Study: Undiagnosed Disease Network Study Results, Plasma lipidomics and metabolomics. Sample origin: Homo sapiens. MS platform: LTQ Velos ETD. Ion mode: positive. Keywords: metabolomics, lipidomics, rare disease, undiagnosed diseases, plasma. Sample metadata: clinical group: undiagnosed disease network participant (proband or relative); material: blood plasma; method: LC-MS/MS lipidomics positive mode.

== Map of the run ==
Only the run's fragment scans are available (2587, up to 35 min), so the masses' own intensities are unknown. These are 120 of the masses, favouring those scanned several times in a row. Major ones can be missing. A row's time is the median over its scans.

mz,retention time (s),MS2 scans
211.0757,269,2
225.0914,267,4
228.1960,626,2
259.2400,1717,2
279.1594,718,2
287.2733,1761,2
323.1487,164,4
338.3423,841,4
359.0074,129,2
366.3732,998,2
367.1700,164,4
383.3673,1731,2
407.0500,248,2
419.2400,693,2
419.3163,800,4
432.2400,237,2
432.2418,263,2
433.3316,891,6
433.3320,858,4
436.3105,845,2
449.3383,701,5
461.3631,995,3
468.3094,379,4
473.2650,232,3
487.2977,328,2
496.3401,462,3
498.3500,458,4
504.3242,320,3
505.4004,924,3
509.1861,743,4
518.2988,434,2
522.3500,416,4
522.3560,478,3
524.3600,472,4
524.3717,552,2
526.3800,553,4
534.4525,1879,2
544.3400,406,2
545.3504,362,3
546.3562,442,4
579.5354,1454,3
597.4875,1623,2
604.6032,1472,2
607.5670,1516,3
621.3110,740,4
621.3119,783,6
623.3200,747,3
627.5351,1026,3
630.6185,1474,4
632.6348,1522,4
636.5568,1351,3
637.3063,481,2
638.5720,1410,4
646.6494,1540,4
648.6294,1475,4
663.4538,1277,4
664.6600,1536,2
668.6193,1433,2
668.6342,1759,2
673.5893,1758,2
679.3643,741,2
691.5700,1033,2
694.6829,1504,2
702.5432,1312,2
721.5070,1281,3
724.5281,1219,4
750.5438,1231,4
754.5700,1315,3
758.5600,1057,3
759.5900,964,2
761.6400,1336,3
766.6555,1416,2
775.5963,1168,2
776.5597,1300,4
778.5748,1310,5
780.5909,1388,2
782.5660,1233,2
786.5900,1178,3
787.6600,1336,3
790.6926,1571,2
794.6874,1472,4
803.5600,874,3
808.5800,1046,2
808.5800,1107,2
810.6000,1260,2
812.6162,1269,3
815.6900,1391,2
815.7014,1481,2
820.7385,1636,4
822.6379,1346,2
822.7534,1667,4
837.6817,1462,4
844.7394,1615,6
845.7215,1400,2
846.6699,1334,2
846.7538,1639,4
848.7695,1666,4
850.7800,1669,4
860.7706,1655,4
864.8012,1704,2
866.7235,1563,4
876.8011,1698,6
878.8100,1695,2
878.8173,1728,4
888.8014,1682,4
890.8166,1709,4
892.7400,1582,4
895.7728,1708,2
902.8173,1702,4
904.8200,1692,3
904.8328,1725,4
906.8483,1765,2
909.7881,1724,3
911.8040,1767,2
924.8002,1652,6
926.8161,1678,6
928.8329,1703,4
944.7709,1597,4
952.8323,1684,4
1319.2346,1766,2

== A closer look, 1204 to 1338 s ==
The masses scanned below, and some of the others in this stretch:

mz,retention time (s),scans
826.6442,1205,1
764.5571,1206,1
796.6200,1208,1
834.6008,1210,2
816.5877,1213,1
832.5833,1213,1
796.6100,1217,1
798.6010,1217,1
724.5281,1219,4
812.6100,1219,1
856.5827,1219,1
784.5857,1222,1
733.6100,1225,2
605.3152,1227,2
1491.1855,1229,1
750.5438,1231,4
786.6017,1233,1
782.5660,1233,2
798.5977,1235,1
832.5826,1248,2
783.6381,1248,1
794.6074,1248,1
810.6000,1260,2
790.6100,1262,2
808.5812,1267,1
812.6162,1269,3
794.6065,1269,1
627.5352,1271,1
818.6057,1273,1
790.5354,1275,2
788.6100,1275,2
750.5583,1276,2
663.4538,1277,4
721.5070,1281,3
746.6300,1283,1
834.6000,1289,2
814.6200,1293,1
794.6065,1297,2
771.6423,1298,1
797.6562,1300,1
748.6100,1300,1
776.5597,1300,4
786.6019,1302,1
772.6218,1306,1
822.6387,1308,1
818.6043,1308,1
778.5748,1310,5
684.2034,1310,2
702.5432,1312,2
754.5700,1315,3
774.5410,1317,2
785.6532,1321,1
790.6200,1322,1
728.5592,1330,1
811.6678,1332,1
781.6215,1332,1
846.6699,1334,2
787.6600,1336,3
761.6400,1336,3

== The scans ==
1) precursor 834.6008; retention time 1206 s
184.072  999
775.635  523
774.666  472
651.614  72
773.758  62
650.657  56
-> Ion formula C48H85NO8P+; adduct and structure open.

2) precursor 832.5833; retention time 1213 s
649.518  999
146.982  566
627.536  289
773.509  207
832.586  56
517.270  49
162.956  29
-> Tentatively the lipid PC 38:4 (C46H84NO8P, [M+Na]+).
Peaks:
832.586: C46H84NNaO8P+ (precursor)
773.509: C43H75NaO8P+ (C3H9N lost)
627.536: C41H71O4+
517.270: C27H43NaO6P+
146.982: C2H5NaO4P+

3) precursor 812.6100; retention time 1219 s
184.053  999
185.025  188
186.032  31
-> Tentative composition C46H85NO8P+. The selected precursor is its M+2 isotope peak.

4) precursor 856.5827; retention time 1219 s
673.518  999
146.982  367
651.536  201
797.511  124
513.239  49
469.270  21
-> Tentatively the lipid PC 40:6 (C48H84NO8P, [M+Na]+).
Peaks:
797.511: C45H75NaO8P+ (C3H9N lost)
651.536: C43H71O4+
513.239: C27H39NaO6P+
146.982: C2H5NaO4P+

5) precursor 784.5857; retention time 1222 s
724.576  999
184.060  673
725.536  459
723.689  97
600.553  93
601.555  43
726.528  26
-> Tentatively the lipid PC 36:3 (C44H82NO8P, [M+H]+).
Peaks:
725.536: C41H76NO7P+•
724.576: C43H81O6P+•
600.553: C43H70N+
184.060: C8H10NO4+

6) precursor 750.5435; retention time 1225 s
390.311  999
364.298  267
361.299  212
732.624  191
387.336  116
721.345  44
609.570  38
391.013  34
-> Ion formula C43H77NO7P+; adduct and structure open. A better scan would help confirm this.

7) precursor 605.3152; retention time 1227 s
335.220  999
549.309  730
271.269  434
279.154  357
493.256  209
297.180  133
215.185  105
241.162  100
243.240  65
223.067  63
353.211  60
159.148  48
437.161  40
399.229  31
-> Ion formula C33H51O6P2+; adduct and structure open. A better scan would help confirm this.

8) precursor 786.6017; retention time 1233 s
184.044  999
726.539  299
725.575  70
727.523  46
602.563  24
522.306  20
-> Tentative composition C44H85NO8P+.

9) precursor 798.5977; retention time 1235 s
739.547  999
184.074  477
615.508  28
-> Tentative composition C45H85NO8P+. A better scan would help confirm this.

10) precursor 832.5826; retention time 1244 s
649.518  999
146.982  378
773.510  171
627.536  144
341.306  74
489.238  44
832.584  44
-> Tentatively the lipid PC 38:4 (C46H84NO8P, [M+Na]+).
Peaks:
832.584: C46H84NNaO8P+ (precursor)
773.510: C43H75NaO8P+ (C3H9N lost)
627.536: C41H71O4+
489.238: C25H39NaO6P+
341.306: C21H41O3+
146.982: C2H5NaO4P+

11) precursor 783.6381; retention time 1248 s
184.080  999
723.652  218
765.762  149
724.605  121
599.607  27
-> Tentative composition C45H88N2O6P+. A better scan would help confirm this.

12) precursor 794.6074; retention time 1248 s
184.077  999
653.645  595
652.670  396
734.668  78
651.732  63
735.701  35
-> Tentative composition C46H85NO7P+.

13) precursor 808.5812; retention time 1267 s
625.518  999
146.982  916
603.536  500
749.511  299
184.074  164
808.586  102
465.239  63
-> Likely formula C44H84NO8P ([M+Na]+, ion C44H84NNaO8P+).
Peaks:
808.586: C44H84NNaO8P+ (precursor)
749.511: C41H75NaO8P+ (C3H9N lost)
603.536: C39H71O4+
465.239: C23H39NaO6P+
146.982: C2H5NaO4P+

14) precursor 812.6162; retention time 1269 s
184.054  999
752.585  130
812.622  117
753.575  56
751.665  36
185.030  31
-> Ion formula C46H87NO8P+; adduct and structure open. A better scan would help confirm this. Some main peaks are unassigned, so the spectrum may be mixed.

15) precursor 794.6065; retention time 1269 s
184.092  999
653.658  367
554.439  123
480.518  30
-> Tentative composition C46H85NO7P+. A better scan would help confirm this. Some main peaks are unassigned, so the spectrum may be mixed.

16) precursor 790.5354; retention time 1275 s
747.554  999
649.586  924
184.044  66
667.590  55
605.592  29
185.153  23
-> Tentative composition C43H78NNaO8P+. A better scan would help confirm this. Some main peaks are unassigned, so the spectrum may be mixed.

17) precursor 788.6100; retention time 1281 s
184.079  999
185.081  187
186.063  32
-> Tentative composition C44H85NO8P+. The selected precursor is its M+2 isotope peak.

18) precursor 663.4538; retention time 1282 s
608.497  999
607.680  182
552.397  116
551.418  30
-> Ion formula C42H64O4P+; adduct and structure open. A better scan would help confirm this. Some main peaks are unassigned, so the spectrum may be mixed.

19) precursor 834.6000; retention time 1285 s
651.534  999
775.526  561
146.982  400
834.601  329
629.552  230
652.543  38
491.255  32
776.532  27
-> Tentative composition C46H86NNaO8P+.
Peaks:
834.601: C46H86NNaO8P+ (precursor)
775.526: C43H77NaO8P+ (C3H9N lost)
629.552: C41H73O4+
146.982: C2H5NaO4P+

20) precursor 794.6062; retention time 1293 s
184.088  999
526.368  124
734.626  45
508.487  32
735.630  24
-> Likely the lipid PC 38:3 (C46H86NO8P, [M+H-H2O]+).
Peaks:
526.368: C29H53NO5P+

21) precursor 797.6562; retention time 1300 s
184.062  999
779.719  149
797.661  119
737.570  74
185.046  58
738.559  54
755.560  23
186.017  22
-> Tentatively the lipid SM 41:3;O2 (C46H89N2O6P, [M+H]+). A better scan would help confirm this.
Peaks:
797.661: C46H90N2O6P+ (precursor)
184.062: C11H8N2O+•

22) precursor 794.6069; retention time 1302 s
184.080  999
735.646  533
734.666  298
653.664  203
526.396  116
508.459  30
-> Tentative composition C46H85NO7P+. A better scan would help confirm this.

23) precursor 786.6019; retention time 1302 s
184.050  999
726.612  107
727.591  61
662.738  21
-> Tentative composition C44H85NO8P+.

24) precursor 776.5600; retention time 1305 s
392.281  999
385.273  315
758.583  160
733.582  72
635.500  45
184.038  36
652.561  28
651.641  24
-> Tentative composition C45H79NO7P+.
Peaks:
635.500: C35H72O7P+
392.281: C23H38NO4+

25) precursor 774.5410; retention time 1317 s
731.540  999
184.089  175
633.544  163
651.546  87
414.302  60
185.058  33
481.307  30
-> Tentative composition C43H78NNaO7P+. A better scan would help confirm this.

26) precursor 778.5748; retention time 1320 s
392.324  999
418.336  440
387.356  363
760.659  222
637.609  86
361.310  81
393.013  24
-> Tentative composition C45H81NO7P+.

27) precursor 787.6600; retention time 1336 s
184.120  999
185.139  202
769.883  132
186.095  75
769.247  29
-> Tentatively the lipid SM 40:2;O2 (C45H89N2O6P, [M+H]+). The selected precursor is its M+2 isotope peak.

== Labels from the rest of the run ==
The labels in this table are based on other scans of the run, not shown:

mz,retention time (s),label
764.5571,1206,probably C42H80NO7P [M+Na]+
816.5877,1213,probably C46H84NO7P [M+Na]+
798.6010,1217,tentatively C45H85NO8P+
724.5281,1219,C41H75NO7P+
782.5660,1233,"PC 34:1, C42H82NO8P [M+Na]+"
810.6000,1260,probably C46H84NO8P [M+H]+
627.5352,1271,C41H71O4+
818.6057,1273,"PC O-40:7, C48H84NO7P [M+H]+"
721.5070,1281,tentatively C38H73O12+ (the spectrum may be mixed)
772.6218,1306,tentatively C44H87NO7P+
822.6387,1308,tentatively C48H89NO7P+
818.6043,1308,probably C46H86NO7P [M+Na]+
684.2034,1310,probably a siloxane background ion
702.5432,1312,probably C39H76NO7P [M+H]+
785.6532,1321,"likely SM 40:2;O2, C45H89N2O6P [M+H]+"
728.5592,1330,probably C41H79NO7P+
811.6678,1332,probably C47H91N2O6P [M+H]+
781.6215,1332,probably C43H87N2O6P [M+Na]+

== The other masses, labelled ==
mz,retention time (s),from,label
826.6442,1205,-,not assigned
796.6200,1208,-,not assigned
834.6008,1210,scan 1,probably C48H85NO8P+
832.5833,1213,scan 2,"tentatively PC 38:4, C46H84NO8P [M+Na]+"
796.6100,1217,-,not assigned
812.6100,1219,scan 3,perhaps an isotope peak of C46H85NO8P+
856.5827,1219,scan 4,"tentatively PC 40:6, C48H84NO8P [M+Na]+"
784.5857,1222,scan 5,"tentatively PC 36:3, C44H82NO8P [M+H]+"
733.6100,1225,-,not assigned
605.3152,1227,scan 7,probably C33H51O6P2+
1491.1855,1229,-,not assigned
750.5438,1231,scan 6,probably C43H77NO7P+
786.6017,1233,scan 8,tentatively C44H85NO8P+
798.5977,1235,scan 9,tentatively C45H85NO8P+
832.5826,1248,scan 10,"tentatively PC 38:4, C46H84NO8P [M+Na]+"
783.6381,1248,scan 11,tentatively C45H88N2O6P+
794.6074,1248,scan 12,tentatively C46H85NO7P+
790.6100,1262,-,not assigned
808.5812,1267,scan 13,probably C44H84NO8P [M+Na]+
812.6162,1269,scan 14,probably C46H87NO8P+ (the spectrum may be mixed)
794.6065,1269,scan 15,tentatively C46H85NO7P+ (the spectrum may be mixed)
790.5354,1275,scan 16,tentatively C43H78NNaO8P+ (the spectrum may be mixed)
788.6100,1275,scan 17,perhaps an isotope peak of C44H85NO8P+
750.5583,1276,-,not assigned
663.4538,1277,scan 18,probably C42H64O4P+ (the spectrum may be mixed)
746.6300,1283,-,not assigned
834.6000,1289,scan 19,tentatively C46H86NNaO8P+
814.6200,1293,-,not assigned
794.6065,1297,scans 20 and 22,"likely PC 38:3, C46H86NO8P [M+H-H2O]+"
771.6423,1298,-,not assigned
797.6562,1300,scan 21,"tentatively SM 41:3;O2, C46H89N2O6P [M+H]+"
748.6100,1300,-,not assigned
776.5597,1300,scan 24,tentatively C45H79NO7P+
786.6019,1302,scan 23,tentatively C44H85NO8P+
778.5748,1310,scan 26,tentatively C45H81NO7P+
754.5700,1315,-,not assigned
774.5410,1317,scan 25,tentatively C43H78NNaO7P+
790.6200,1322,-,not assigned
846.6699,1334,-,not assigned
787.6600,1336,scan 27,perhaps an isotope peak of C45H90N2O6P+
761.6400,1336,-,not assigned